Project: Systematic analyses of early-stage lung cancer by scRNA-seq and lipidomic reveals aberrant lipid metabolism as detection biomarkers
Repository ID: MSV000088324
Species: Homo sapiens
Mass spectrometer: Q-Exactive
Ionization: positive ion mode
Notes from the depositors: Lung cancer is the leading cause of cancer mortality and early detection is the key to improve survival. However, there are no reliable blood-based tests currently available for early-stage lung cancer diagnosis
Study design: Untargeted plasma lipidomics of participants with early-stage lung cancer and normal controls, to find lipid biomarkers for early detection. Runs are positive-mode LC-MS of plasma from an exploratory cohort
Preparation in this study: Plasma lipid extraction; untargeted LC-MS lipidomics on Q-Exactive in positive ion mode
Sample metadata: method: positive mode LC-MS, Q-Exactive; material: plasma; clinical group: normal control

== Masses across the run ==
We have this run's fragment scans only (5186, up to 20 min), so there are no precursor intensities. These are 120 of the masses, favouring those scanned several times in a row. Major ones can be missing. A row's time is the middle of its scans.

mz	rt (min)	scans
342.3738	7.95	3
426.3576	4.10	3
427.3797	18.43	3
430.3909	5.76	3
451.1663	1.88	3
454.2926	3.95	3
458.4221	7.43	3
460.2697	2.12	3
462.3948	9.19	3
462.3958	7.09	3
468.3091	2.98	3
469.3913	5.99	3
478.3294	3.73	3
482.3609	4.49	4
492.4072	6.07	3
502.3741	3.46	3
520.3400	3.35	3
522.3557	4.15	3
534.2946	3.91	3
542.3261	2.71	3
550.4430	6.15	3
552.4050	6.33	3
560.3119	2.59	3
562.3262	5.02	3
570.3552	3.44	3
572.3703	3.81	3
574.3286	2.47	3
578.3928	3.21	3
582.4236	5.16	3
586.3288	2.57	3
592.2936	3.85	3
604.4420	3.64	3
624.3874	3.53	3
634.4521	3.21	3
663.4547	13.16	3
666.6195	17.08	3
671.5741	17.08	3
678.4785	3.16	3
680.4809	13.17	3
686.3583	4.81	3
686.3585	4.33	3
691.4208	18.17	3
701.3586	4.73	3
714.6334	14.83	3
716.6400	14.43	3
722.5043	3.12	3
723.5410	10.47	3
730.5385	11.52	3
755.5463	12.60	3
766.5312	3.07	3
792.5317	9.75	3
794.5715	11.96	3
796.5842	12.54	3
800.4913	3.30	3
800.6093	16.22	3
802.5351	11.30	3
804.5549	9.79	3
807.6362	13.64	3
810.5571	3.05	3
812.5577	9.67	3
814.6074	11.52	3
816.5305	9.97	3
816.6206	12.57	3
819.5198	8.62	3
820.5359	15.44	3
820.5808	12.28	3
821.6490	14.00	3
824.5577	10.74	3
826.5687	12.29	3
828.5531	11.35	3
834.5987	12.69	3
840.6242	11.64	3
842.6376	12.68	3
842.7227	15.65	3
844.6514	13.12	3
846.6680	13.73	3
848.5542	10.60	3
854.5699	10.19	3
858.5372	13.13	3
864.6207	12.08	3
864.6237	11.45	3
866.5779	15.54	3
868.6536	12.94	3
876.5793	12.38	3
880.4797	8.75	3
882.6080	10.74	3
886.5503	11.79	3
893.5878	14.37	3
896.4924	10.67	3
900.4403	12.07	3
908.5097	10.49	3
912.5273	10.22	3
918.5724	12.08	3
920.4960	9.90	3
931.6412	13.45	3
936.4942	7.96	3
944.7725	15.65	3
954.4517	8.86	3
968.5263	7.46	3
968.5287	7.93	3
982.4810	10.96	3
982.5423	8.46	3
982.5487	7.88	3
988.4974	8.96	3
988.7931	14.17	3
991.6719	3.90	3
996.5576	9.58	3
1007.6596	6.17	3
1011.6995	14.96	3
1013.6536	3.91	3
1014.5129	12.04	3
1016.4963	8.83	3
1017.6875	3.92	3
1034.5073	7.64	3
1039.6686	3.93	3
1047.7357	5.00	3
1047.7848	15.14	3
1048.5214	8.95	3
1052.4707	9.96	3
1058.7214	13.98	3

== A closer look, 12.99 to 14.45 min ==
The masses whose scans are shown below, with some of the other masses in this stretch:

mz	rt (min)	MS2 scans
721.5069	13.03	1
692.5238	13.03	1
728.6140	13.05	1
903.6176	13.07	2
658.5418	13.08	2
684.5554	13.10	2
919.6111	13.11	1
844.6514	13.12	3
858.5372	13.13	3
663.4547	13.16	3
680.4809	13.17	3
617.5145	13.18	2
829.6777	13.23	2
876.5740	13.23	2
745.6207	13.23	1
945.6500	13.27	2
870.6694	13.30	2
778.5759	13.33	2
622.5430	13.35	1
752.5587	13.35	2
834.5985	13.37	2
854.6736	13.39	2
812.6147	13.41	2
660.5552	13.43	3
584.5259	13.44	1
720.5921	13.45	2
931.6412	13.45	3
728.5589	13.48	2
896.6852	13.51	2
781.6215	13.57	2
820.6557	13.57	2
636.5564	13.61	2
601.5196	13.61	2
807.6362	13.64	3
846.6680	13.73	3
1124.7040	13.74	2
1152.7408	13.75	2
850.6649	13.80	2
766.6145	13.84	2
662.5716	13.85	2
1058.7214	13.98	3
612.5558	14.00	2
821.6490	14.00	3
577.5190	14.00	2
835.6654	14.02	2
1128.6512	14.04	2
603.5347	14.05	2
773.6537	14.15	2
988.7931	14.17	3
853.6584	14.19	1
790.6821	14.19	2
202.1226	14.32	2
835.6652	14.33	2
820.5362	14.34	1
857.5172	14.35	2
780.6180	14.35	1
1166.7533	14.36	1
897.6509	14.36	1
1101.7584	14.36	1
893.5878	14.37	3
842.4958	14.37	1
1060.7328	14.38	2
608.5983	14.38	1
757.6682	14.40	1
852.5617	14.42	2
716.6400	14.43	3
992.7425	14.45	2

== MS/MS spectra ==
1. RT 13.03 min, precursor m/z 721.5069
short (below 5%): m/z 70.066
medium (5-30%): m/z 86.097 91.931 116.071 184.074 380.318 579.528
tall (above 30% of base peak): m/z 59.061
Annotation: The ion is C44H70N2O4P+. Another ion of the same compound would help confirm this.
Annotated peaks: 59.061 C2H7N2+; 70.066 C4H8N+; 86.097 C5H12N+; 579.528 C39H67N2O+

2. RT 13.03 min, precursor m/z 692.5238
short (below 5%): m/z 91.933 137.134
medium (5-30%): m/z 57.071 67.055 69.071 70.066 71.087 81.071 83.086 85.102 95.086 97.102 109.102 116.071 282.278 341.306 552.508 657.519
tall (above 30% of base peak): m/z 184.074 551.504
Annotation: The ion is C37H75NO8P+. Likely class: Glycerophospholipids.
Annotated peaks: 57.071 C4H9+; 67.055 C5H7+; 69.071 C5H9+; 70.066 C4H8N+; 71.087 C5H11+; 81.071 C6H9+; 83.086 C6H11+; 85.102 C6H13+; 95.086 C7H11+; 97.102 C7H13+; 109.102 C8H13+; 116.071 C5H10NO2+; 137.134 C10H17+; 341.306 C21H41O3+; 551.504 C35H67O4+

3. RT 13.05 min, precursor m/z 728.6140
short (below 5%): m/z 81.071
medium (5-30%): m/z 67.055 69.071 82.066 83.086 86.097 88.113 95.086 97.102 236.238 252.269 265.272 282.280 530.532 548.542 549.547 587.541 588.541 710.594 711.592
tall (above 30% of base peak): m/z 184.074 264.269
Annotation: Fragments with one fitting formula: 97.102 C7H13+, 95.086 C7H11+, 88.113 C5H14N+, 86.097 C5H12N+, 83.086 C6H11+, 82.066 C5H8N+, 69.071 C5H9+, 67.055 C5H7+.

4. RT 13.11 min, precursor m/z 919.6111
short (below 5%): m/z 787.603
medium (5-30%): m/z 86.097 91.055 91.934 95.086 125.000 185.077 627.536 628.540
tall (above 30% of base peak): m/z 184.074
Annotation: Fragments with one fitting formula: 95.086 C7H11+, 91.055 C7H7+, 86.097 C5H12N+.

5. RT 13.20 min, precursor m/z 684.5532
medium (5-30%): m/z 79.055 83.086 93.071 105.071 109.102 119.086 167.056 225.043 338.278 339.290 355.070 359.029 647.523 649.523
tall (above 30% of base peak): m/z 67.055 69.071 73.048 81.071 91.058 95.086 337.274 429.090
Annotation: Level 3: DG 18:2_22:5 | C43H70O5 | [M+NH4]+.
Annotated peaks: 67.055 C5H7+; 69.071 C5H9+; 79.055 C6H7+; 81.071 C6H9+; 83.086 C6H11+; 93.071 C7H9+; 95.086 C7H11+; 105.071 C8H9+; 109.102 C8H13+; 119.086 C9H11+; 337.274 C21H37O3+; 339.290 C21H39O3+; 649.523 C43H69O4+

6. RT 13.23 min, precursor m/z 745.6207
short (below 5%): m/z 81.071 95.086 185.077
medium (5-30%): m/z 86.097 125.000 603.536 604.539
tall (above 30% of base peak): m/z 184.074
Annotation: Level 3: SM 37:1;O2 | C42H85N2O6P | [M+H]+. Sum composition; the individual chains are not resolved.
Annotated peaks: 81.071 C6H9+; 86.097 C5H12N+; 95.086 C7H11+

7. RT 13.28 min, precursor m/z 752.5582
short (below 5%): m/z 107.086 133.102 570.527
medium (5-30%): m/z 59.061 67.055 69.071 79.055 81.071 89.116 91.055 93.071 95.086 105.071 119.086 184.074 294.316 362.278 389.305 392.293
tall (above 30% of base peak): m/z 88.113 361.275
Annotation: The ion is C43H79NO7P+.
Annotated peaks: 67.055 C5H7+; 69.071 C5H9+; 79.055 C6H7+; 81.071 C6H9+; 88.113 C5H14N+; 91.055 C7H7+; 93.071 C7H9+; 95.086 C7H11+; 105.071 C8H9+; 107.086 C8H11+; 119.086 C9H11+; 133.102 C10H13+; 294.316 C20H40N+; 361.275 C23H37O3+; 389.305 C25H41O3+; 392.293 C20H43NO4P+; 570.527 C38H68NO2+

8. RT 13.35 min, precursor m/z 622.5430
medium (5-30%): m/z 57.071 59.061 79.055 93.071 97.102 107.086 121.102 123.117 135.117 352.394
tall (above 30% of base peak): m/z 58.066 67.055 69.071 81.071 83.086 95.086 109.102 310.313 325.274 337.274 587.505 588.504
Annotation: The ion is C38H72NO5+.
Annotated peaks: 57.071 C4H9+; 67.055 C5H7+; 69.071 C5H9+; 79.055 C6H7+; 81.071 C6H9+; 83.086 C6H11+; 93.071 C7H9+; 95.086 C7H11+; 97.102 C7H13+; 107.086 C8H11+; 109.102 C8H13+; 121.102 C9H13+; 123.117 C9H15+; 135.117 C10H15+; 310.313 C20H40NO+; 325.274 C20H37O3+; 337.274 C21H37O3+; 352.394 C24H50N+; 587.505 C38H67O4+; 588.504 C37H66NO4+

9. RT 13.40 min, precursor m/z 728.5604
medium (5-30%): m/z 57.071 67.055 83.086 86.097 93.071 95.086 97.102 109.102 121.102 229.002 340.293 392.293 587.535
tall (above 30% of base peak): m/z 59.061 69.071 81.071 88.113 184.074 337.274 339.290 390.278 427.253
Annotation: The ion is C41H79NO7P+.
Annotated peaks: 57.071 C4H9+; 67.055 C5H7+; 69.071 C5H9+; 81.071 C6H9+; 83.086 C6H11+; 86.097 C5H12N+; 88.113 C5H14N+; 93.071 C7H9+; 95.086 C7H11+; 97.102 C7H13+; 109.102 C8H13+; 121.102 C9H13+; 337.274 C21H37O3+; 339.290 C21H39O3+; 390.278 C20H41NO4P+; 392.293 C20H43NO4P+

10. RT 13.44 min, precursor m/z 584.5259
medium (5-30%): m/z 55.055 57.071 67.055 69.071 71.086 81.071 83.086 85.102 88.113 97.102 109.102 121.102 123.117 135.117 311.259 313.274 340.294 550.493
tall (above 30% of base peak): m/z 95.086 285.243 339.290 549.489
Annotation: DG 32:1, C35H66O5, [M+NH4]+; diacylglycerol by its class-specific fragments.
Annotated peaks: 55.055 C4H7+; 57.071 C4H9+; 67.055 C5H7+; 69.071 C5H9+; 71.086 C5H11+; 81.071 C6H9+; 83.086 C6H11+; 85.102 C6H13+; 88.113 C5H14N+; 95.086 C7H11+; 97.102 C7H13+; 109.102 C8H13+; 121.102 C9H13+; 123.117 C9H15+; 135.117 C10H15+; 285.243 C17H33O3+; 311.259 C19H35O3+; 313.274 C19H37O3+; 339.290 C21H39O3+; 549.489 C35H65O4+

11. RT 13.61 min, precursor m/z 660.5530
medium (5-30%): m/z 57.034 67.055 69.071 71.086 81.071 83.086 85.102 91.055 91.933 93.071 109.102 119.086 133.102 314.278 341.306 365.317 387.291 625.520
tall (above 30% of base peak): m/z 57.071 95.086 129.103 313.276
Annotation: [M+NH4]+ of DG 16:0_22:5, C41H70O5 (rule-based lipid annotation).
Annotated peaks: 57.034 C3H5O+; 57.071 C4H9+; 67.055 C5H7+; 69.071 C5H9+; 71.086 C5H11+; 81.071 C6H9+; 83.086 C6H11+; 85.102 C6H13+; 91.055 C7H7+; 93.071 C7H9+; 95.086 C7H11+; 109.102 C8H13+; 119.086 C9H11+; 133.102 C10H13+; 313.276 C19H37O3+; 341.306 C21H41O3+; 387.291 C25H39O3+; 625.520 C41H69O4+

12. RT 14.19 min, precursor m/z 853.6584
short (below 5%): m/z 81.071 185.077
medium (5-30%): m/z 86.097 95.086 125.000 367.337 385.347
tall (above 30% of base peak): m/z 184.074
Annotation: Fragments with one fitting formula: 95.086 C7H11+, 86.097 C5H12N+.

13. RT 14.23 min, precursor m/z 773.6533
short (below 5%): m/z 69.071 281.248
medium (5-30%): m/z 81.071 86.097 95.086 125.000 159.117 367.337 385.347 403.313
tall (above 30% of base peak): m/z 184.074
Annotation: [M+H]+ of SM 39:1;O2, C44H89N2O6P (rule-based lipid annotation). Only the total of carbons and double bonds is known.
Annotated peaks: 69.071 C5H9+; 81.071 C6H9+; 86.097 C5H12N+; 95.086 C7H11+; 159.117 C12H15+; 281.248 C18H33O2+

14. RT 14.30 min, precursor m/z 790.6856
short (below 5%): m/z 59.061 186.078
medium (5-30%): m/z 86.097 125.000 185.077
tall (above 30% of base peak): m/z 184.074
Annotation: Comes out with scan 13, and together they fit one molecule, C44H89N2O6P, as [M+H]+ there and [M+NH4]+ here. Without that clue: Likely the lipid SM 40:0;O2 (C45H93N2O6P, [M+H]+). What was isolated is the M+1 isotope of that ion.

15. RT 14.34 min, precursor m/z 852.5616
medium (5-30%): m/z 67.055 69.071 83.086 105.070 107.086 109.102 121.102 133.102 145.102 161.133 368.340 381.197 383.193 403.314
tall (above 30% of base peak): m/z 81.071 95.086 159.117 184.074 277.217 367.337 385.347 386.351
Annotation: Fragments with one fitting formula: 121.102 C9H13+, 109.102 C8H13+, 107.086 C8H11+, 105.070 C8H9+, 95.086 C7H11+, 83.086 C6H11+, 81.071 C6H9+, 69.071 C5H9+, 67.055 C5H7+.

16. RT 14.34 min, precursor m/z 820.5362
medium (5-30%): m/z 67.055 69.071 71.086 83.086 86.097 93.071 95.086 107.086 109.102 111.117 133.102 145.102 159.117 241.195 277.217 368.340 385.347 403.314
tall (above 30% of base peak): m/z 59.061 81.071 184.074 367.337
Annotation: Fragments with one fitting formula: 111.117 C8H15+, 109.102 C8H13+, 107.086 C8H11+, 95.086 C7H11+, 93.071 C7H9+, 86.097 C5H12N+, 83.086 C6H11+, 81.071 C6H9+, 71.086 C5H11+, 69.071 C5H9+, 67.055 C5H7+, 59.061 C2H7N2+.

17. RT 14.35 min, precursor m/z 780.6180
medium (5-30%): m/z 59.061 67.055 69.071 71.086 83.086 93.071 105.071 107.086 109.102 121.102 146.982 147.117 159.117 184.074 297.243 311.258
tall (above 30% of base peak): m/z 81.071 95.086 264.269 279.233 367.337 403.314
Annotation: Tentative composition C47H83NNaO6+. Another ion of the same compound would help confirm this.
Annotated peaks: 67.055 C5H7+; 69.071 C5H9+; 71.086 C5H11+; 81.071 C6H9+; 83.086 C6H11+; 93.071 C7H9+; 95.086 C7H11+; 105.071 C8H9+; 107.086 C8H11+; 109.102 C8H13+; 121.102 C9H13+; 147.117 C11H15+; 159.117 C12H15+

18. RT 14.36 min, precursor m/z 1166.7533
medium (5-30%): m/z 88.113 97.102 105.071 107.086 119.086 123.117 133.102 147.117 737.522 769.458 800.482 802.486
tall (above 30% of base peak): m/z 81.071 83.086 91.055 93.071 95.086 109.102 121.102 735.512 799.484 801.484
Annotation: Fragments with one fitting formula: 123.117 C9H15+, 121.102 C9H13+, 119.086 C9H11+, 109.102 C8H13+, 107.086 C8H11+, 105.071 C8H9+, 97.102 C7H13+, 95.086 C7H11+, 93.071 C7H9+, 91.055 C7H7+, 88.113 C5H14N+, 83.086 C6H11+, 81.071 C6H9+.

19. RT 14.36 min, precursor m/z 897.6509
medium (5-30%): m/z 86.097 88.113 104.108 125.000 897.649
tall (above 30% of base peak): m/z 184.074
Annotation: Fragments with one fitting formula: 104.108 C5H14NO+, 88.113 C5H14N+, 86.097 C5H12N+.

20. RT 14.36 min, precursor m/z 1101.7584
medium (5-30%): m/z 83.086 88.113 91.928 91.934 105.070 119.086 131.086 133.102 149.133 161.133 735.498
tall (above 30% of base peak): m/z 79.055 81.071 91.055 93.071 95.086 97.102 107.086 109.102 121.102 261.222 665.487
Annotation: Fragments with one fitting formula: 133.102 C10H13+, 121.102 C9H13+, 119.086 C9H11+, 109.102 C8H13+, 107.086 C8H11+, 105.070 C8H9+, 97.102 C7H13+, 95.086 C7H11+, 93.071 C7H9+, 91.055 C7H7+, 88.113 C5H14N+, 83.086 C6H11+, 81.071 C6H9+, 79.055 C6H7+.

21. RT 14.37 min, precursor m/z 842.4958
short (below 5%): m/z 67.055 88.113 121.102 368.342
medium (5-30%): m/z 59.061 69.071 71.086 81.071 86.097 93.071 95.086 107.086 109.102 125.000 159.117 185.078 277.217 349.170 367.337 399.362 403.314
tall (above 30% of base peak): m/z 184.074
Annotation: Fragments with one fitting formula: 109.102 C8H13+, 107.086 C8H11+, 95.086 C7H11+, 93.071 C7H9+, 86.097 C5H12N+, 81.071 C6H9+, 71.086 C5H11+, 69.071 C5H9+, 59.061 C2H7N2+.

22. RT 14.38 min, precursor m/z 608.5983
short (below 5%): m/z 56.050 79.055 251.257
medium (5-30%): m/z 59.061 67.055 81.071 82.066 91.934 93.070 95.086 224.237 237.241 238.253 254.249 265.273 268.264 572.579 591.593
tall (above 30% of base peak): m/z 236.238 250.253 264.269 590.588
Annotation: Level 3: Cer 39:1;O2 | C39H77NO3 | [M+H]+.
Annotated peaks: 56.050 C3H6N+; 67.055 C5H7+; 79.055 C6H7+; 81.071 C6H9+; 82.066 C5H8N+; 93.070 C7H9+; 95.086 C7H11+; 224.237 C15H30N+; 236.238 C16H30N+; 238.253 C16H32N+; 250.253 C17H32N+; 254.249 C16H32NO+; 264.269 C18H34N+; 268.264 C17H34NO+; 572.579 C39H74NO+; 590.588 C39H76NO2+

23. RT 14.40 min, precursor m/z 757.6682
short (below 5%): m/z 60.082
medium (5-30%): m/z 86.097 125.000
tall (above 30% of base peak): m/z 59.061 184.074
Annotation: Fragments with one fitting formula: 86.097 C5H12N+, 59.061 C2H7N2+.

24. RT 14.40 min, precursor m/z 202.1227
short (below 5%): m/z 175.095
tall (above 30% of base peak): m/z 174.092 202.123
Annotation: [M+H]+ of C13H15NO; best candidate, uncertain: 6-ethoxy-2,4-dimethylquinoline, CCOc1ccc2nc(C)cc(C)c2c1.
Annotated peaks: 174.092 C11H12NO+; 202.123 C13H16NO+ precursor
Structure candidates for C13H15NO [M+H]+, most likely first: 6-ethoxy-2,4-dimethylquinoline, CCOc1ccc2nc(C)cc(C)c2c1 (0.66); none of these (0.34)

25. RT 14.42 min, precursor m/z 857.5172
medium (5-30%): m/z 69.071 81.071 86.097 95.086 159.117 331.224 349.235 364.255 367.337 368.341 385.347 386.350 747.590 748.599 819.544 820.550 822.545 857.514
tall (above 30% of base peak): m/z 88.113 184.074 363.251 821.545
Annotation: Losses from the precursor: HCl to 821.545. Fragments with one fitting formula: 95.086 C7H11+, 88.113 C5H14N+, 86.097 C5H12N+, 81.071 C6H9+, 69.071 C5H9+.

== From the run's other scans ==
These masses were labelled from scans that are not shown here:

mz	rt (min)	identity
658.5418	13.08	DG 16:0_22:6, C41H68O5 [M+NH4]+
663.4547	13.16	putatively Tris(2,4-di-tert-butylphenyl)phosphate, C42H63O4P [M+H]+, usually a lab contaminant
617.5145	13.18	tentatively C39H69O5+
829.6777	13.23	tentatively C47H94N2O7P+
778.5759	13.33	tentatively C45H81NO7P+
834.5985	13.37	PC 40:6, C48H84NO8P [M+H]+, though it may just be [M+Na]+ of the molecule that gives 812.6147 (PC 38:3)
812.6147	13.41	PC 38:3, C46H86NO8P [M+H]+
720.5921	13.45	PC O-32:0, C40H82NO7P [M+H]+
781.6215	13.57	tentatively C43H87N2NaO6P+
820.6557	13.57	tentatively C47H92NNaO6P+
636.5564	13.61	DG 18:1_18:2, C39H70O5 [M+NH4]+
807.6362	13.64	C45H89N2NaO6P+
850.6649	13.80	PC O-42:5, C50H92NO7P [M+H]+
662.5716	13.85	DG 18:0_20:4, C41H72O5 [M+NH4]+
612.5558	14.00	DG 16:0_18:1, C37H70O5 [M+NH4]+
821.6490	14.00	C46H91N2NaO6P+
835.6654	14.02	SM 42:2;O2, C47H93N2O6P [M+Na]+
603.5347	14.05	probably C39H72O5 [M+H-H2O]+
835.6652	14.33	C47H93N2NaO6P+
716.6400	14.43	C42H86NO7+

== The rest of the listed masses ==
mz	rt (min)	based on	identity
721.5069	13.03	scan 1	probably C44H70N2O4P+
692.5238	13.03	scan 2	C37H75NO8P+
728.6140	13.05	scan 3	unlabelled
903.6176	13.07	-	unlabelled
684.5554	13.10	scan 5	DG 18:2_22:5, C43H70O5 [M+NH4]+
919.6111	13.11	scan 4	unlabelled
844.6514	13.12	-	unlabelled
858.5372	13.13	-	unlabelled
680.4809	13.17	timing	probably [M+NH4]+ of the molecule that gives 663.4547 (putatively Tris(2,4-di-tert-butylphenyl)phosphate), usually a lab contaminant
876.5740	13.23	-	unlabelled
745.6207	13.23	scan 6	SM 37:1;O2, C42H85N2O6P [M+H]+
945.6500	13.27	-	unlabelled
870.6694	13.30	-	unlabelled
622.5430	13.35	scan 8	C38H72NO5+
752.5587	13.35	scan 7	C43H79NO7P+
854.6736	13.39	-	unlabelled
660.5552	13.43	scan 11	DG 16:0_22:5, C41H70O5 [M+NH4]+
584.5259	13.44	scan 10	DG 32:1, C35H66O5 [M+NH4]+
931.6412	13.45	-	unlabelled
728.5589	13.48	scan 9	C41H79NO7P+
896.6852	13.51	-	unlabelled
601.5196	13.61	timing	probably [M+H-H2O]+ of the molecule that gives 636.5564 (DG 18:1_18:2)
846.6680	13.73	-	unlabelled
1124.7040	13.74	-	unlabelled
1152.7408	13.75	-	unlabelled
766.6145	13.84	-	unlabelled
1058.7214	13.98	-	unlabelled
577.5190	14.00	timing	probably [M+H-H2O]+ of the molecule that gives 612.5558 (DG 16:0_18:1)
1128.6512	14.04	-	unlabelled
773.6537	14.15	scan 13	SM 39:1;O2, C44H89N2O6P [M+H]+
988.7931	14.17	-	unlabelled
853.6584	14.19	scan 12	unlabelled
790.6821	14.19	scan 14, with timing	probably [M+NH4]+ of the molecule that gives 773.6537 (SM 39:1;O2)
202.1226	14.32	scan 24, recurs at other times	tentatively 6-ethoxy-2,4-dimethylquinoline, C13H15NO [M+H]+ (perhaps background, or a peak's tail)
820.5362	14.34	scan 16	unlabelled
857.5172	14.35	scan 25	unlabelled
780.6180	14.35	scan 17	tentatively C47H83NNaO6+
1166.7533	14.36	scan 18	unlabelled
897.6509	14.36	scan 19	unlabelled
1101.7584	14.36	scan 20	unlabelled
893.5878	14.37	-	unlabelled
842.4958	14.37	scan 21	unlabelled
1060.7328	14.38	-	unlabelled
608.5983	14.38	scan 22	Cer 39:1;O2, C39H77NO3 [M+H]+
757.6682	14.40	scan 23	unlabelled
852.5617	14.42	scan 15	unlabelled
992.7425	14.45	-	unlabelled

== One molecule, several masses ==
- At 13.16 min, 2 masses probably come from one molecule, putatively Tris(2,4-di-tert-butylphenyl)phosphate (C42H63O4P), usually a lab contaminant: 663.4547 [M+H]+ and 680.4809 [M+NH4]+.
- At 13.61 min, 2 masses probably come from one molecule, DG 18:1_18:2 (C39H70O5): 636.5564 [M+NH4]+ and 601.5196 [M+H-H2O]+.
- At 14.00 min, 2 masses probably come from one molecule, DG 16:0_18:1 (C37H70O5): 612.5558 [M+NH4]+ and 577.5190 [M+H-H2O]+.
- At 14.15 min, 2 masses probably come from one molecule, SM 39:1;O2 (C44H89N2O6P): 773.6537 [M+H]+ and 790.6821 [M+NH4]+.